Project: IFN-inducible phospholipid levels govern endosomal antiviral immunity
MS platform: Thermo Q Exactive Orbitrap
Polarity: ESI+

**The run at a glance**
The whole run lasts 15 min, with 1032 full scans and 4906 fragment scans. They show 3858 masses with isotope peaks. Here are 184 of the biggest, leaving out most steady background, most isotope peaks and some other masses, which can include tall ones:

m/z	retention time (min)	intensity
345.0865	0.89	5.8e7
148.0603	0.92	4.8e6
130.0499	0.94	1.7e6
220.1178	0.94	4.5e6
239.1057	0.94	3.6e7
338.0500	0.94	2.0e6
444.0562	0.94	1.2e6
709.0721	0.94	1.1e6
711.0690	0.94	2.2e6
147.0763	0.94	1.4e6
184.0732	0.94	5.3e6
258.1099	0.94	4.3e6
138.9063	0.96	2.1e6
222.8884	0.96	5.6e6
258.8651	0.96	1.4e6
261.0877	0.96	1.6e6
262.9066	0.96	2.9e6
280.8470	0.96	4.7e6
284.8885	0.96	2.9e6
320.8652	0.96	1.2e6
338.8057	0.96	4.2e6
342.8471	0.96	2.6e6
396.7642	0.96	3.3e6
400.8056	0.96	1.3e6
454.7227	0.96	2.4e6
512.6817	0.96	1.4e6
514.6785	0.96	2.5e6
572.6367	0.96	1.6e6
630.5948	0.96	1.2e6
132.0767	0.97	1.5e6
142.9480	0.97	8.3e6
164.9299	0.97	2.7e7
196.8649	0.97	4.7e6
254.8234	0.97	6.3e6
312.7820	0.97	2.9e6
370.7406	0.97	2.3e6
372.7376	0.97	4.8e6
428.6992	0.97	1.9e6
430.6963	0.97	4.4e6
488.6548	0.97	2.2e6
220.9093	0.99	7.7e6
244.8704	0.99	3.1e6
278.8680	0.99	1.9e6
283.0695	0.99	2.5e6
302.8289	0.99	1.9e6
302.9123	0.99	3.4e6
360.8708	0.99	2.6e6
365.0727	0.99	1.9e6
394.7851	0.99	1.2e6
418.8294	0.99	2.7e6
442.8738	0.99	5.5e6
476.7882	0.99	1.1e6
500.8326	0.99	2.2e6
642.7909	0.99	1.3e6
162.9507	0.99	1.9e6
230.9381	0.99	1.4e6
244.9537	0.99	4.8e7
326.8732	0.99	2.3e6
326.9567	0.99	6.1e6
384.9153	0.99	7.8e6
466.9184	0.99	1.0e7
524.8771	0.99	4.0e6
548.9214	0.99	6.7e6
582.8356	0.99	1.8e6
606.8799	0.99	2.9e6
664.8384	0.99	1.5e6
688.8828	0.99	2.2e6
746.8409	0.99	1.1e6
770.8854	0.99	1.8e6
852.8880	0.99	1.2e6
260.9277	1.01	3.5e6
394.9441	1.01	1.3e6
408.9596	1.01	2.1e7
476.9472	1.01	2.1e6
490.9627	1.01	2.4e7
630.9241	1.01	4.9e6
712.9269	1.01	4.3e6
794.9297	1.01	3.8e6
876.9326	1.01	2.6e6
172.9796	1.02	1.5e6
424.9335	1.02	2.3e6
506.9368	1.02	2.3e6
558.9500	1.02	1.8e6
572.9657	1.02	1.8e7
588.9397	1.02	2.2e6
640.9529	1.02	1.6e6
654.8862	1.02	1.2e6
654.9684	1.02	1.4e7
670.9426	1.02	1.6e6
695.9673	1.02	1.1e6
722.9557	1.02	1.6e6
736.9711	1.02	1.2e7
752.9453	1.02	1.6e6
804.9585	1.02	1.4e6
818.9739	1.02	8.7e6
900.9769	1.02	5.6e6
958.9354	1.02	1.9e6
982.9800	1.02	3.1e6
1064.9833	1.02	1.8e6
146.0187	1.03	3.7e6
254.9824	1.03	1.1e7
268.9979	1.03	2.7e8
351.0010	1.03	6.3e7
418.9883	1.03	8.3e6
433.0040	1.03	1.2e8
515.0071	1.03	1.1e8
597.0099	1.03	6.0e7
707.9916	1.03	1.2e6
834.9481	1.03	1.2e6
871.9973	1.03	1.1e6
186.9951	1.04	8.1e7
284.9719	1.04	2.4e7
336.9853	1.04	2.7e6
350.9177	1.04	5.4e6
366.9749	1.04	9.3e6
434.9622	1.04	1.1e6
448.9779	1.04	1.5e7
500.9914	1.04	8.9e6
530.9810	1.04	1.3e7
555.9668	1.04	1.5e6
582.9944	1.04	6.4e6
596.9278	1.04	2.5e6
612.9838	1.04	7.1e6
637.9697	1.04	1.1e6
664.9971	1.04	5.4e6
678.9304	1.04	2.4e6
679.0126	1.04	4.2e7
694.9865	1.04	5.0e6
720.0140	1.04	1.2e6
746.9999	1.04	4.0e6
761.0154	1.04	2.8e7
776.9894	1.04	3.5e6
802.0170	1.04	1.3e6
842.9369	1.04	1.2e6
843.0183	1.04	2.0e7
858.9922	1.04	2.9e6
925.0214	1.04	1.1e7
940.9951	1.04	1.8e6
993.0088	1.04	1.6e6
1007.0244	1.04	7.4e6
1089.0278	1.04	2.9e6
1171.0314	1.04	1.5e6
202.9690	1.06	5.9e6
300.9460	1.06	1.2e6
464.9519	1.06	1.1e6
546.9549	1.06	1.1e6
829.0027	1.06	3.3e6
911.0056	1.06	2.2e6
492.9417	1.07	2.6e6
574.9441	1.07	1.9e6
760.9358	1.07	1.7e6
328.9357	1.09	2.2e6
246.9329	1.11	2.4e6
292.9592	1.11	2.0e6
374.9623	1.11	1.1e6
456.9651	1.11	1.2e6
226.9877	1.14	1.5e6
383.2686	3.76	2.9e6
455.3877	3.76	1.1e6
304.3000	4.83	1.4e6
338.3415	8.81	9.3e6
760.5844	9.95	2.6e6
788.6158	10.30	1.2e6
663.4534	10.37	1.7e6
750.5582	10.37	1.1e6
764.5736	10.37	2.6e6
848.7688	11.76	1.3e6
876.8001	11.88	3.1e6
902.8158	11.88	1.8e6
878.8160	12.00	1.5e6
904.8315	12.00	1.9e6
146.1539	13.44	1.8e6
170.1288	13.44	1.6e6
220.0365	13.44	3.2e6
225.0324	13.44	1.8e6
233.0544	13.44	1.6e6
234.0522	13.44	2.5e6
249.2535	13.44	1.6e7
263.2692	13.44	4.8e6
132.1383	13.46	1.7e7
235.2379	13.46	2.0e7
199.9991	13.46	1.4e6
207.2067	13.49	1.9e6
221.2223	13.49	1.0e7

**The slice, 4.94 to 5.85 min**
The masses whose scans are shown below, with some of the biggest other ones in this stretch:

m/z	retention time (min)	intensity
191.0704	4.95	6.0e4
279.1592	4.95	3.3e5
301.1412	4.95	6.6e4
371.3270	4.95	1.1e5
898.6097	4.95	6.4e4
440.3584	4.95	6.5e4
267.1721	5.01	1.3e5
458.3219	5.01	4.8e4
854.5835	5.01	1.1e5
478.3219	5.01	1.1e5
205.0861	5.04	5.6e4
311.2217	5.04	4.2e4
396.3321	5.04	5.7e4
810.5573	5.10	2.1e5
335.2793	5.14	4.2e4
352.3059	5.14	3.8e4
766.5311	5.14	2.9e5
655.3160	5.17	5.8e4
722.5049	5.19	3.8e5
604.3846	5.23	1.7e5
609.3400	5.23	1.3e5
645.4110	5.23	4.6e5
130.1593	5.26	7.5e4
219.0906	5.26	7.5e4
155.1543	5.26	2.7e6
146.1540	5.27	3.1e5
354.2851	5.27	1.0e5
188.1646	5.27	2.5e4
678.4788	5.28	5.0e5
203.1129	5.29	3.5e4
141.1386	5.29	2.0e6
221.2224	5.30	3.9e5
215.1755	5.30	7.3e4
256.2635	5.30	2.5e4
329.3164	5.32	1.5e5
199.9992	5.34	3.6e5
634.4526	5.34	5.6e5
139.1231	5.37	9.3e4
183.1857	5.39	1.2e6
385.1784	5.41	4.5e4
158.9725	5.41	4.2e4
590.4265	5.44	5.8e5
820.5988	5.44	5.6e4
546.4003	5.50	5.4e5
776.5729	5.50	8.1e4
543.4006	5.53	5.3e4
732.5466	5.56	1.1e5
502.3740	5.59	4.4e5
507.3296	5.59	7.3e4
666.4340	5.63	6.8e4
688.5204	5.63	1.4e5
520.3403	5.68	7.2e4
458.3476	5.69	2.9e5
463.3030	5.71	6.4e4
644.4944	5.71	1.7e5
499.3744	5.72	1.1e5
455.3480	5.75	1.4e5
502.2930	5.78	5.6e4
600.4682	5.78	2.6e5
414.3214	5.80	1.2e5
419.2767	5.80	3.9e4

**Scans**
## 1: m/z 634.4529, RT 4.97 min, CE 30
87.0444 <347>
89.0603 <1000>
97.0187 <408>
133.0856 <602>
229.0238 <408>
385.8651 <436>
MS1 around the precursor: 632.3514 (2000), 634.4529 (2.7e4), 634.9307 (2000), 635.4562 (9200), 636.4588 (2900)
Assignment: Likely Nonoxynol-9, CCCCCCCCCc1ccc(OCCOCCOCCOCCOCCOCCOCCOCCOCCO)cc1 (C33H60O10, [M+NH4]+). This scan alone may not settle the call.
Fragment ions: m/z 133.0856 C6H13O3+ (*CCOCCOCCO) | m/z 89.0603 C4H9O2+ (*CCOCCO) | m/z 87.0444 C4H7O2+
Ranked candidates for C33H60O10 [M+NH4]+: Nonoxynol-9, CCCCCCCCCc1ccc(OCCOCCOCCOCCOCCOCCOCCOCCOCCO)cc1: 0.81 | none of these: 0.19

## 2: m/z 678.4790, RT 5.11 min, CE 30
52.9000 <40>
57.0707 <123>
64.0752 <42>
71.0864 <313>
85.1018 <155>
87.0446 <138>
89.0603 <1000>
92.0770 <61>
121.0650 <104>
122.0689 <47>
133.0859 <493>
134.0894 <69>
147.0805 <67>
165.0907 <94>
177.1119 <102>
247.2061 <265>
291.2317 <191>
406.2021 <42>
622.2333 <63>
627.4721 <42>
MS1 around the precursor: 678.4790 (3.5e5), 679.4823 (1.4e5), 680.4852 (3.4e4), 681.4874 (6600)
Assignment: Ion C35H68NO11+, likely [M+NH4]+ of C35H64O11; structure open. Likely class: Phenol ethers.
Fragment ions: m/z 247.2061 C17H27O+ | m/z 177.1119 C8H17O4+ | m/z 165.0907 C10H13O2+ | m/z 147.0805 C10H11O+ | m/z 133.0859 C6H13O3+ | m/z 121.0650 C8H9O+ | m/z 89.0603 C4H9O2+ | m/z 87.0446 C4H7O2+ | m/z 85.1018 C6H13+ | m/z 71.0864 C5H11+ | m/z 57.0707 C4H9+
Ranked candidates for C35H64O11 [M+NH4]+: CCCCCCCCCc1ccc(OCCOCCOCCOCCOCCOCCOCCOCCOCCOCCO)cc1: 0.29 | CCCCCCC(C)(C)c1ccc(OCCOCCOCCOCCOCCOCCOCCOCCOCCOCCO)cc1: 0.14 | CC(C)C(C)CC(C)(C)c1ccc(OCCOCCOCCOCCOCCOCCOCCOCCOCCOCCO)cc1: 0.06 | CC(C)CCCCCCc1ccc(OCCOCCOCCOCCOCCOCCOCCOCCOCCOCCO)cc1: 0.03 | none of these: 0.48

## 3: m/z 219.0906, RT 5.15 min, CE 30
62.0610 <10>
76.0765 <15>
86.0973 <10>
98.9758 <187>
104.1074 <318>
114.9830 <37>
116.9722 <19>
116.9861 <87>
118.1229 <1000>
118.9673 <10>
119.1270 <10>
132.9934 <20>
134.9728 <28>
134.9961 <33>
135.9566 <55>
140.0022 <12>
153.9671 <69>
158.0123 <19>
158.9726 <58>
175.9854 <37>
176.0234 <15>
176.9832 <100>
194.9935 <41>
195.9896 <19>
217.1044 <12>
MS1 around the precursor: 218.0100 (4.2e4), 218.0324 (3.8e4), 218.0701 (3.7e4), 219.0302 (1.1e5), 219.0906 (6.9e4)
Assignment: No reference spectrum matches. No formula scored well. Low-mass fragments fit 118.1229 C6H16NO+, 104.1074 C5H14NO+. The spectrum may be mixed.

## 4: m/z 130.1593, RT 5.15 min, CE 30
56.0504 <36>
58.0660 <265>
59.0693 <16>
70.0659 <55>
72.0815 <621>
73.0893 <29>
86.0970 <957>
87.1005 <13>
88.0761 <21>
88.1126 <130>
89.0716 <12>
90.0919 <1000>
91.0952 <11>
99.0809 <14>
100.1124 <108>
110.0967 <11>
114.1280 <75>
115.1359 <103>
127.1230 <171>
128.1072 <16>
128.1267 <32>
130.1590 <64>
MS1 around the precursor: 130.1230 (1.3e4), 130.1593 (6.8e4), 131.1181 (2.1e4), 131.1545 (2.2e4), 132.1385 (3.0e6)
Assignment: Composition C8H20N+; not identified further. Likely class: Organonitrogen compounds.
Fragment ions: m/z 130.1590 C8H20N+ (precursor) | m/z 114.1280 C7H16N+ (CH4 lost) | m/z 100.1124 C6H14N+ (C2H6 lost) | m/z 88.1126 C5H14N+ (C3H6 lost) | m/z 86.0970 C5H12N+ (C3H8 lost) | m/z 72.0815 C4H10N+ (C4H10 lost) | m/z 58.0660 C3H8N+ (C5H12 lost)
Ranked candidates for C8H20N [M]+: diethyl-methyl-propylazanium, CCC[N+](C)(CC)CC: 0.06 | Tetraethylammonium, CC[N+](CC)(CC)CC: 0.04 | none of these: 0.90

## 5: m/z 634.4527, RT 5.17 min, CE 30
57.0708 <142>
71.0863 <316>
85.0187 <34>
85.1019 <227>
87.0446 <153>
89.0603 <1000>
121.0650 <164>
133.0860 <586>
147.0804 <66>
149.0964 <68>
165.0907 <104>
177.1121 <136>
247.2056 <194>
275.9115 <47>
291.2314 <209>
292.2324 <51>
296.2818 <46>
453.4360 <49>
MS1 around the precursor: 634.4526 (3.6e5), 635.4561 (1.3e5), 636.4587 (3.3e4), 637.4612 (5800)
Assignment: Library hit: Nonoxynol-9; C33H60O10; [M+NH4]+; CCCCCCCCCc1ccc(OCCOCCOCCOCCOCCOCCOCCOCCOCCO)cc1.
Fragment ions: m/z 247.2056 C17H27O+ (*CCOc1ccc(CCCCCCCCC)cc1) | m/z 177.1121 C8H17O4+ (*CCOCCOCCOCCO) | m/z 165.0907 C10H13O2+ | m/z 149.0964 C10H13O+ | m/z 147.0804 C10H11O+ | m/z 133.0860 C6H13O3+ (*CCOCCOCCO) | m/z 121.0650 C8H9O+ | m/z 89.0603 C4H9O2+ (*CCOCCO) | m/z 87.0446 C4H7O2+ | m/z 85.1019 C6H13+ (*CCCCCC) | m/z 71.0863 C5H11+ (*CCCCC) | m/z 57.0708 C4H9+ (*CCCC)

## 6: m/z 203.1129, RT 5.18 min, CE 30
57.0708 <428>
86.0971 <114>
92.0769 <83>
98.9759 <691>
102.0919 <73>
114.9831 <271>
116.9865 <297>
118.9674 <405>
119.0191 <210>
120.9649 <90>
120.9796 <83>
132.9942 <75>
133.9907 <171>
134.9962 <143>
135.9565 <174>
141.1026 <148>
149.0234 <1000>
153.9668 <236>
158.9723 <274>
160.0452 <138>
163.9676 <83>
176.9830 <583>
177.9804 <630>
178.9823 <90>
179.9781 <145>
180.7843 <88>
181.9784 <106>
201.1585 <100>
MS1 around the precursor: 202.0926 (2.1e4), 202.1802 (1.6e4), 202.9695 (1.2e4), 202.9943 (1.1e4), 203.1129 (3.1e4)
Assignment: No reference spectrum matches. No formula scored well. Low-mass fragments fit 102.0919 C5H12NO+. The spectrum may be mixed.

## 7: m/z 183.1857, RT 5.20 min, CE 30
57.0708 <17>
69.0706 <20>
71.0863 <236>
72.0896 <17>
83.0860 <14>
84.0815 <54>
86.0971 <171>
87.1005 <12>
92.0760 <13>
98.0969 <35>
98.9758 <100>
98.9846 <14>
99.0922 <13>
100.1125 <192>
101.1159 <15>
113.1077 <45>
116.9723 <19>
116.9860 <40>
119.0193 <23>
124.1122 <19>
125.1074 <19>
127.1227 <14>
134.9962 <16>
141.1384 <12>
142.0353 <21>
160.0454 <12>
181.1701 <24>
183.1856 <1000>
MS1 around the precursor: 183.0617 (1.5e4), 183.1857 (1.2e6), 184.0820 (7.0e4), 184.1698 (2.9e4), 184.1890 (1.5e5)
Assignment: Ion C11H23N2+, likely [M+H]+ of C11H22N2; structure open.
Fragment ions: m/z 183.1856 C11H23N2+ (precursor) | m/z 141.1384 C8H17N2+ (C3H6 lost) | m/z 127.1227 C7H15N2+ (C4H8 lost) | m/z 125.1074 C7H13N2+ (C4H10 lost) | m/z 124.1122 C8H14N+ (C3H9N lost) | m/z 113.1077 C6H13N2+ (C5H10 lost) | m/z 100.1125 C6H14N+ (C5H9N lost) | m/z 99.0922 C5H11N2+ (C6H12 lost) | m/z 98.0969 C6H12N+ (C5H11N lost) | m/z 86.0971 C5H12N+ (C6H11N lost) | m/z 84.0815 C5H10N+ (C6H13N lost) | m/z 83.0860 C6H11+ | m/z 71.0863 C5H11+ | m/z 69.0706 C5H9+ | m/z 57.0708 C4H9+

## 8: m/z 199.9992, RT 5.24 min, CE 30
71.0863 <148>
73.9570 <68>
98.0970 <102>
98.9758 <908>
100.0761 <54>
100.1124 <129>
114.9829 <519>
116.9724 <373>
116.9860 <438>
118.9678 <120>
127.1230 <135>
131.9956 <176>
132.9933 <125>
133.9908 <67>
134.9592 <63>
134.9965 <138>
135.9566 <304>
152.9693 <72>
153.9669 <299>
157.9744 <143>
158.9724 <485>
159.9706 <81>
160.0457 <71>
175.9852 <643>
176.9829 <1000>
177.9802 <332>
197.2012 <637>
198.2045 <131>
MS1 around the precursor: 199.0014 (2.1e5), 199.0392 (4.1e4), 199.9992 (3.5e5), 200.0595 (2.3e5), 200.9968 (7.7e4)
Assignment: Reads as inorganic or metal-containing ion.

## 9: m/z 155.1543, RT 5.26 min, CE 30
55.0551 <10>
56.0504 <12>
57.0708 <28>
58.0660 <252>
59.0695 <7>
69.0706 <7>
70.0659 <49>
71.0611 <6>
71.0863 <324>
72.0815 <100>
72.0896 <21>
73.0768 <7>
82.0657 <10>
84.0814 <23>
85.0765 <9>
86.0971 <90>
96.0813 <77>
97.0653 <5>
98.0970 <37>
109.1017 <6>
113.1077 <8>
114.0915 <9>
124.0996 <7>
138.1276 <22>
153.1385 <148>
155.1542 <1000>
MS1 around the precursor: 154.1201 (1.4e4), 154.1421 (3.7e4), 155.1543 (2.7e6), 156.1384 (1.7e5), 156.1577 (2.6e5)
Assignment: Composition C9H19N2+; not identified further.
Fragment ions: m/z 155.1542 C9H19N2+ (precursor) | m/z 138.1276 C9H16N+ (NH3 lost) | m/z 98.0970 C6H12N+ (C3H7N lost) | m/z 96.0813 C6H10N+ (C3H9N lost) | m/z 86.0971 C5H12N+ (C4H7N lost) | m/z 84.0814 C5H10N+ (C4H9N lost) | m/z 72.0815 C4H10N+ (C5H9N lost) | m/z 71.0863 C5H11+ (C4H8N2 lost) | m/z 70.0659 C4H8N+ (C5H11N lost) | m/z 58.0660 C3H8N+ (C6H11N lost) | m/z 57.0708 C4H9+ (C5H10N2 lost)

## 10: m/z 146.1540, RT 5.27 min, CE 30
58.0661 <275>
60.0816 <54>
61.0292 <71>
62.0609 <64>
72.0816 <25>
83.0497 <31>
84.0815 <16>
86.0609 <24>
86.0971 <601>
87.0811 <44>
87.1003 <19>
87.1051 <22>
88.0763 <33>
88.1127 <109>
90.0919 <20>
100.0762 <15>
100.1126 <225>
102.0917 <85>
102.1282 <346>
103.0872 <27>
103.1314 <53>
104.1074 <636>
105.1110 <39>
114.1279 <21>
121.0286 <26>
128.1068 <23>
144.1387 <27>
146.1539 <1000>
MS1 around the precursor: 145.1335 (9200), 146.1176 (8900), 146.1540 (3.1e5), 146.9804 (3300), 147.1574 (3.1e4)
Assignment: Composition C8H20NO+; not identified further.
Fragment ions: m/z 146.1539 C8H20NO+ (precursor) | m/z 104.1074 C5H14NO+ (C3H6 lost) | m/z 102.1282 C6H16N+ (C2H4O lost) | m/z 102.0917 C5H12NO+ (C3H8 lost) | m/z 100.1126 C6H14N+ (C2H6O lost) | m/z 88.1127 C5H14N+ (C3H6O lost) | m/z 88.0763 C4H10NO+ (C4H10 lost) | m/z 87.0811 C5H11O+ (C3H9N lost) | m/z 86.0971 C5H12N+ (C3H8O lost) | m/z 62.0609 C2H8NO+ (C6H12 lost) | m/z 60.0816 C3H10N+ (C5H10O lost) | m/z 58.0661 C3H8N+ (C5H12O lost)

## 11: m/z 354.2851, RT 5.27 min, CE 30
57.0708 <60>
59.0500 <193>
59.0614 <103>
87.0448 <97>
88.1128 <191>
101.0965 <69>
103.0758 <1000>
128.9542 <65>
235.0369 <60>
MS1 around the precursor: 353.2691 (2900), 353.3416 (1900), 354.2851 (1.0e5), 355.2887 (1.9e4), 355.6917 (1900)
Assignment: Ion C17H40NO6+, likely [M+NH4]+ of C17H36O6; structure open. This scan alone may not settle the call.
Fragment ions: m/z 103.0758 C5H11O2+ | m/z 101.0965 C6H13O+ | m/z 87.0448 C4H7O2+ | m/z 59.0500 C3H7O+ | m/z 57.0708 C4H9+
Ranked candidates for C17H36O6 [M+NH4]+: CCCCOCCOCCOCOCCOCCOCCCC: 0.38 | none of these: 0.62

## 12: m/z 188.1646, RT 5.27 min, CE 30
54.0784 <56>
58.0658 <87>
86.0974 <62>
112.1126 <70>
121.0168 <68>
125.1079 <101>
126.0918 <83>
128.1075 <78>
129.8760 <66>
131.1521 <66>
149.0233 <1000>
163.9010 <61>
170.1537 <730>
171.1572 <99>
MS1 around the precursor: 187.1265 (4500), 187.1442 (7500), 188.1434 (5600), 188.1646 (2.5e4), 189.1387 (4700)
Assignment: Composition C10H22NO2+; not identified further. Much of the strong signal is not assigned to this ion.

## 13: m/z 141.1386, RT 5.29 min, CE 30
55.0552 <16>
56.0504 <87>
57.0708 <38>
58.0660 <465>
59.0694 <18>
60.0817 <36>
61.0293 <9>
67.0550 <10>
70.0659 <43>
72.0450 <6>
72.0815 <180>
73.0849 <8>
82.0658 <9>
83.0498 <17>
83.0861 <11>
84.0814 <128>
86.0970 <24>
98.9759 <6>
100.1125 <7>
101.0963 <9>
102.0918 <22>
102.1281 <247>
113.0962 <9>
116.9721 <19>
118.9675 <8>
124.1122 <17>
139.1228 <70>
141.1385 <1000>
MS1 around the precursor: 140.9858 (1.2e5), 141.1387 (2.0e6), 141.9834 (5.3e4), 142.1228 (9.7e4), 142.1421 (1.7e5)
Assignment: Ion C8H17N2+, likely [M+H]+ of C8H16N2; structure open.
Fragment ions: m/z 141.1385 C8H17N2+ (precursor) | m/z 102.1281 C6H16N+ (C2HN lost) | m/z 86.0970 C5H12N+ (C3H5N lost) | m/z 84.0814 C5H10N+ (C3H7N lost) | m/z 72.0815 C4H10N+ (C4H7N lost) | m/z 70.0659 C4H8N+ (C4H9N lost) | m/z 60.0817 C3H10N+ (C5H7N lost) | m/z 58.0660 C3H8N+ (C5H9N lost) | m/z 57.0708 C4H9+ (C4H8N2 lost) | m/z 56.0504 C3H6N+ (C5H11N lost)

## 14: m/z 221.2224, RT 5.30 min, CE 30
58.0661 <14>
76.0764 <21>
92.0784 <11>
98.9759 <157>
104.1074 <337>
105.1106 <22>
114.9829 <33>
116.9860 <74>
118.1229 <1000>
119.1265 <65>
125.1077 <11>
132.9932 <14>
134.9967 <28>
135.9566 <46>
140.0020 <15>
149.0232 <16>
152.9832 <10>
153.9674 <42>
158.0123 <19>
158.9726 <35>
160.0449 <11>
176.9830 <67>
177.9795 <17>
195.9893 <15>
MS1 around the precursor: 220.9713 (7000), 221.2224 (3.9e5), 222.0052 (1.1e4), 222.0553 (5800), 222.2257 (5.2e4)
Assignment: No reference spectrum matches. No formula scored well. Low-mass fragments fit 118.1229 C6H16NO+, 104.1074 C5H14NO+.

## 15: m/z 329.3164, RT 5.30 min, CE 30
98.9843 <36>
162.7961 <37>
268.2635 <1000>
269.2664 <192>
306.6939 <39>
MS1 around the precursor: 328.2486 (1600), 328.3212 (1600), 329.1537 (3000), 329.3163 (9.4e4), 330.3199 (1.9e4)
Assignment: Composition C19H41N2O2+; not identified further.

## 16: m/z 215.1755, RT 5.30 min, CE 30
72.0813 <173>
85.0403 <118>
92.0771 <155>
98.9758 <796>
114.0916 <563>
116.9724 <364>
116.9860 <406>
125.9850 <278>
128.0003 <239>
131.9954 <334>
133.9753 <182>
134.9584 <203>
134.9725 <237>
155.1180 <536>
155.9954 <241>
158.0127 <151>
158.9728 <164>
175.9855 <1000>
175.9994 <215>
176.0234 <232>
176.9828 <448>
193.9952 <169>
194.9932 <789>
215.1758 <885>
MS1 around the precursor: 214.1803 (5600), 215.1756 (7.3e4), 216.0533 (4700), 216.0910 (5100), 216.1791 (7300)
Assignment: Best ion formula, uncertain: C11H23N2O2+. This spectrum alone may not be enough to confirm it. Much of the strong signal is not assigned to this ion.

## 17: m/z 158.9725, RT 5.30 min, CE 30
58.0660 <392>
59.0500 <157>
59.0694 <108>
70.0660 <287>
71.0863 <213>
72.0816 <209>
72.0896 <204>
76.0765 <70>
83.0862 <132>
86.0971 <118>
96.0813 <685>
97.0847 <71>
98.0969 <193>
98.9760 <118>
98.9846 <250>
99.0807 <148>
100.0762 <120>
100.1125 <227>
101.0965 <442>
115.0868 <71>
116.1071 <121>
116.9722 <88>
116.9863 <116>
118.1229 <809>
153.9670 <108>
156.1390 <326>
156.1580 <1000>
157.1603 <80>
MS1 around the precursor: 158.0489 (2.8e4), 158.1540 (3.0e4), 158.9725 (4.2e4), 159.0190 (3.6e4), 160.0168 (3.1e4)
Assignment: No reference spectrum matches. No formula scored well. The spectrum may be mixed.

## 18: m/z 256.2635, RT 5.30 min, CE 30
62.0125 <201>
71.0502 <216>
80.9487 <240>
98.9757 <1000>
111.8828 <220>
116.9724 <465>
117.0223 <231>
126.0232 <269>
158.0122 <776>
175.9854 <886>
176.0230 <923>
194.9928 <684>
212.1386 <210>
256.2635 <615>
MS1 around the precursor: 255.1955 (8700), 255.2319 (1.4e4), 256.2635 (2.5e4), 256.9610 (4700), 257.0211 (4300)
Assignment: Best ion formula, uncertain: C16H34NO+. This ion alone may not settle the call. Much of the strong signal is not assigned to this ion.

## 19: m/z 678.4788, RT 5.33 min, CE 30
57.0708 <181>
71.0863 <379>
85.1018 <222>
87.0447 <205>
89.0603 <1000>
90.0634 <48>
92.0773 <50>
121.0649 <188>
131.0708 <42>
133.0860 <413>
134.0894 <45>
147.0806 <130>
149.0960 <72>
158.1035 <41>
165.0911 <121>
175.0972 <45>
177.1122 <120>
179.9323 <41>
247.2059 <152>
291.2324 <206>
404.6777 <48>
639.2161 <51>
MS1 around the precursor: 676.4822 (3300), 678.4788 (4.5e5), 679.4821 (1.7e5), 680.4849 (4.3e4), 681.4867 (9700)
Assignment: Ion C35H68NO11+, likely [M+NH4]+ of C35H64O11; structure open.
Fragment ions: m/z 291.2324 C19H31O2+ | m/z 247.2059 C17H27O+ | m/z 177.1122 C8H17O4+ | m/z 175.0972 C8H15O4+ | m/z 165.0911 C10H13O2+ | m/z 149.0960 C10H13O+ | m/z 147.0806 C10H11O+ | m/z 133.0860 C6H13O3+ | m/z 131.0708 C6H11O3+ | m/z 121.0649 C8H9O+ | m/z 89.0603 C4H9O2+ | m/z 87.0447 C4H7O2+ | m/z 85.1018 C6H13+ | m/z 71.0863 C5H11+ | m/z 57.0708 C4H9+
Ranked candidates for C35H64O11 [M+NH4]+: CCCCCCCCCc1ccc(OCCOCCOCCOCCOCCOCCOCCOCCOCCOCCO)cc1: 0.29 | CCCCCCC(C)(C)c1ccc(OCCOCCOCCOCCOCCOCCOCCOCCOCCOCCO)cc1: 0.14 | CC(C)C(C)CC(C)(C)c1ccc(OCCOCCOCCOCCOCCOCCOCCOCCOCCOCCO)cc1: 0.06 | CC(C)CCCCCCc1ccc(OCCOCCOCCOCCOCCOCCOCCOCCOCCOCCO)cc1: 0.03 | none of these: 0.48

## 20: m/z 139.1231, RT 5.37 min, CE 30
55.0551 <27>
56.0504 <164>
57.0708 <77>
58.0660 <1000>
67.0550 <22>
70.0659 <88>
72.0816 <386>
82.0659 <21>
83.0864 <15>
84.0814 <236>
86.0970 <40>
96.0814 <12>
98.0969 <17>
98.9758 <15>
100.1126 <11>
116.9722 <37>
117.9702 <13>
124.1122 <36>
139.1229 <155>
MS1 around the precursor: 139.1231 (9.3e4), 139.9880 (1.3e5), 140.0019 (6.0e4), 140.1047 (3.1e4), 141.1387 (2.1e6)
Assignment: Composition C8H15N2+; not identified further.
Fragment ions: m/z 139.1229 C8H15N2+ (precursor) | m/z 86.0970 C5H12N+ (C3H3N lost) | m/z 84.0814 C5H10N+ (C3H5N lost) | m/z 72.0816 C4H10N+ (C4H5N lost) | m/z 70.0659 C4H8N+ (C4H7N lost) | m/z 58.0660 C3H8N+ (C5H7N lost) | m/z 57.0708 C4H9+ (C4H6N2 lost) | m/z 56.0504 C3H6N+ (C5H9N lost)

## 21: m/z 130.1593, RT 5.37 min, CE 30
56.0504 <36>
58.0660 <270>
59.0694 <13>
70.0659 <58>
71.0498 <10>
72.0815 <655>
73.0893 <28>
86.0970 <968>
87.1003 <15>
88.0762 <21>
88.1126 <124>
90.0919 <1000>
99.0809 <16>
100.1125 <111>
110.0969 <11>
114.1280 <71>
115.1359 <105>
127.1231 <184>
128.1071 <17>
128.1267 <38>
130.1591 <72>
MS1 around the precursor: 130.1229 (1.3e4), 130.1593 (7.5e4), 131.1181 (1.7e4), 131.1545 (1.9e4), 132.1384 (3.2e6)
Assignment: Composition C8H20N+; not identified further.
Fragment ions: m/z 130.1591 C8H20N+ (precursor) | m/z 114.1280 C7H16N+ (CH4 lost) | m/z 100.1125 C6H14N+ (C2H6 lost) | m/z 88.1126 C5H14N+ (C3H6 lost) | m/z 86.0970 C5H12N+ (C3H8 lost) | m/z 72.0815 C4H10N+ (C4H10 lost) | m/z 58.0660 C3H8N+ (C5H12 lost)
Ranked candidates for C8H20N [M]+: diethyl-methyl-propylazanium, CCC[N+](C)(CC)CC: 0.06 | Tetraethylammonium, CC[N+](CC)(CC)CC: 0.04 | none of these: 0.90

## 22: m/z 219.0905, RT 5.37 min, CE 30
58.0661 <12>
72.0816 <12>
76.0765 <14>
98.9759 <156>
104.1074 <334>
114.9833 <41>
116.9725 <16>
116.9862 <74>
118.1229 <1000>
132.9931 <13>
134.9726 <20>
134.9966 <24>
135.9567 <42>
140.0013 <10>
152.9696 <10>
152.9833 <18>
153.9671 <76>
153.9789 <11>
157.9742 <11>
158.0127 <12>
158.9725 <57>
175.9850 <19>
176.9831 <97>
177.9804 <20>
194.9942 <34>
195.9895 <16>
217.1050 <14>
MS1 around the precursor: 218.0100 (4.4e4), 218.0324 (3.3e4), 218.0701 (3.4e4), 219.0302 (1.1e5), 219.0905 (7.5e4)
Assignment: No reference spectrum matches. No formula scored well. Low-mass fragments fit 118.1229 C6H16NO+, 104.1074 C5H14NO+. The spectrum may be mixed.

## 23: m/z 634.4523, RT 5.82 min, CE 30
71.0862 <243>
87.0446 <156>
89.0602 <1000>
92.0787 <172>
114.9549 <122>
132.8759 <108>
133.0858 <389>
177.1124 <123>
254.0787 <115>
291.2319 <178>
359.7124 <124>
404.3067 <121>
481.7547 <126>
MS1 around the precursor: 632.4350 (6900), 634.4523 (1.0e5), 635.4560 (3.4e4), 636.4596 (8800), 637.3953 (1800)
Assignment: Nonoxynol-9, CCCCCCCCCc1ccc(OCCOCCOCCOCCOCCOCCOCCOCCOCCO)cc1 or a close isomer (C33H60O10, [M+NH4]+).
Fragment ions: m/z 254.0787 C12H14O6+• | m/z 177.1124 C8H17O4+ | m/z 133.0858 C6H13O3+ | m/z 89.0602 C4H9O2+ | m/z 87.0446 C4H7O2+ | m/z 71.0862 C5H11+
Ranked candidates for C33H60O10 [M+NH4]+: Nonoxynol-9, CCCCCCCCCc1ccc(OCCOCCOCCOCCOCCOCCOCCOCCOCCO)cc1: 0.47 | none of these: 0.53

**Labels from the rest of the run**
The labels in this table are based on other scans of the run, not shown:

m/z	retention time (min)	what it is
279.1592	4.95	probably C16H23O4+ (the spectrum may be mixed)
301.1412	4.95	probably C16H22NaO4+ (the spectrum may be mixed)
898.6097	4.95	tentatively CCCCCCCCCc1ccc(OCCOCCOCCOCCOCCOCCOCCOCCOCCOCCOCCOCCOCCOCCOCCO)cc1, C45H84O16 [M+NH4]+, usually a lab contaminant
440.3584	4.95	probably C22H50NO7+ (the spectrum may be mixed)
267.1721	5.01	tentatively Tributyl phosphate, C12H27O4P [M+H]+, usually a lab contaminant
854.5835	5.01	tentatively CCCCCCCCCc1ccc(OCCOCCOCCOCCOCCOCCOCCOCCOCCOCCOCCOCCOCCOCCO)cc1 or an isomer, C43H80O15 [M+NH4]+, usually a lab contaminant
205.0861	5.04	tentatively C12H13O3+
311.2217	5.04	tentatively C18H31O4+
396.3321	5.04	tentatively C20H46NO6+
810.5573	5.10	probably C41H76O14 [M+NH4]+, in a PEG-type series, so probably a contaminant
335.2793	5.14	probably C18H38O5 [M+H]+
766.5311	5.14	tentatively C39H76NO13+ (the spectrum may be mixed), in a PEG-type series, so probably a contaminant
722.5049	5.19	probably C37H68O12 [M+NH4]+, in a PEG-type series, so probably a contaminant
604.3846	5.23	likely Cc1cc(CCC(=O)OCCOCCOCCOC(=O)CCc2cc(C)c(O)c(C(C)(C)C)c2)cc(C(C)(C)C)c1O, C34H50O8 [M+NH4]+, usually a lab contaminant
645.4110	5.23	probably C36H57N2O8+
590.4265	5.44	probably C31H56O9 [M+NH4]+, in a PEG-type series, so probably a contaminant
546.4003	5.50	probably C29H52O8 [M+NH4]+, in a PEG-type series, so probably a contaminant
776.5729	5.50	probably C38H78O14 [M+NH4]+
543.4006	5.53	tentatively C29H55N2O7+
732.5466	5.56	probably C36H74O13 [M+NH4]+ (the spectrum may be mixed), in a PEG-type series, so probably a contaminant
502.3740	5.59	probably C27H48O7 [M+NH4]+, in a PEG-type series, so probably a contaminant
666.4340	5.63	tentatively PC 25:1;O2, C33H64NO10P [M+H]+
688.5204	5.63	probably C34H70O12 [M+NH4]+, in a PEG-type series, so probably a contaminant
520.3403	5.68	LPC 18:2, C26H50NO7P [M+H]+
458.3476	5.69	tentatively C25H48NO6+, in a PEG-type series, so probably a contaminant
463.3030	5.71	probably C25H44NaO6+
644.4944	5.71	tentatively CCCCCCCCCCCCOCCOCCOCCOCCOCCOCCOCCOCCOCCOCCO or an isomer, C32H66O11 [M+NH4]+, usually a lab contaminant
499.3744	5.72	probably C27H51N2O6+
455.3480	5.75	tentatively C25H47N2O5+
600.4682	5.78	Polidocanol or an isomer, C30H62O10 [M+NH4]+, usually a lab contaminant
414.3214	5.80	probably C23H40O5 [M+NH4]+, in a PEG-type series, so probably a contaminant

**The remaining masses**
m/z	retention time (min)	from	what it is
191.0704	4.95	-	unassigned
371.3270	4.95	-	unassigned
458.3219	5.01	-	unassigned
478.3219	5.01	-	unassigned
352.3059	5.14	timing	probably [M+NH4]+ of the molecule that gives 335.2793 (C18H38O5)
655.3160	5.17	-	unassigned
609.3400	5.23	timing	probably [M+Na]+ of the molecule that gives 604.3846 (C34H50O8), usually a lab contaminant
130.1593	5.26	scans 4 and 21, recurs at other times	C8H20N+ (perhaps background, or a peak's tail)
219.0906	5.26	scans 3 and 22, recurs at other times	unassigned (perhaps background, or a peak's tail)
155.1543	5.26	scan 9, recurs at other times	C9H19N2+ (perhaps background, or a peak's tail)
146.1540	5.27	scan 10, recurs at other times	C8H20NO+ (perhaps background, or a peak's tail)
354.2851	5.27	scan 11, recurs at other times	probably C17H36O6 [M+NH4]+ (perhaps background, or a peak's tail)
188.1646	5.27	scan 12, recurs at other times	probably C10H22NO2+ (the spectrum may be mixed) (perhaps background, or a peak's tail)
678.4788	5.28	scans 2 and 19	probably C35H64O11 [M+NH4]+, in a PEG-type series, so probably a contaminant
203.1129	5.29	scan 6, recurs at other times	unassigned (perhaps background, or a peak's tail)
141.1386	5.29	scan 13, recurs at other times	probably C8H16N2 [M+H]+ (perhaps background, or a peak's tail)
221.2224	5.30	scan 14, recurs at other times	unassigned (perhaps background, or a peak's tail)
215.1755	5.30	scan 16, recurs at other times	tentatively C11H23N2O2+ (the spectrum may be mixed) (perhaps background, or a peak's tail)
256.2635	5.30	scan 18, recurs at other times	tentatively C16H34NO+ (the spectrum may be mixed) (perhaps background, or a peak's tail)
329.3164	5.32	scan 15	probably C19H41N2O2+
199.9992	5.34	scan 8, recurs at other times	probably an inorganic or metal-containing ion (perhaps background, or a peak's tail)
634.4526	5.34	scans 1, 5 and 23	likely Nonoxynol-9, C33H60O10 [M+NH4]+, usually a lab contaminant
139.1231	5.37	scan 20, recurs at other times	C8H15N2+ (perhaps background, or a peak's tail)
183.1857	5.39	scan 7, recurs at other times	probably C11H22N2 [M+H]+ (perhaps background, or a peak's tail)
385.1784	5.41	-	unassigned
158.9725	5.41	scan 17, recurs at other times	unassigned (perhaps background, or a peak's tail)
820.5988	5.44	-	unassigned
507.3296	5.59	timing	probably [M+Na]+ of the molecule that gives 502.3740 (C27H48O7), in a PEG-type series, so probably a contaminant
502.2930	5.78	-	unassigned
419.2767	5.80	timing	probably [M+Na]+ of the molecule that gives 414.3214 (C23H40O5), in a PEG-type series, so probably a contaminant

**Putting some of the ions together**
- At 5.14 min, 2 masses probably come from one molecule, C18H38O5: 335.2793 [M+H]+ and 352.3059 [M+NH4]+.
- At 5.23 min, 2 masses probably come from one molecule, likely Cc1cc(CCC(=O)OCCOCCOCCOC(=O)CCc2cc(C)c(O)c(C(C)(C)C)c2)cc(C(C)(C)C)c1O (C34H50O8), usually a lab contaminant: 604.3846 [M+NH4]+ and 609.3400 [M+Na]+.
- At 5.59 min, 2 masses probably come from one molecule, C27H48O7, in a PEG-type series, so probably a contaminant: 502.3740 [M+NH4]+ and 507.3296 [M+Na]+.
- At 5.80 min, 2 masses probably come from one molecule, C23H40O5, in a PEG-type series, so probably a contaminant: 414.3214 [M+NH4]+ and 419.2767 [M+Na]+.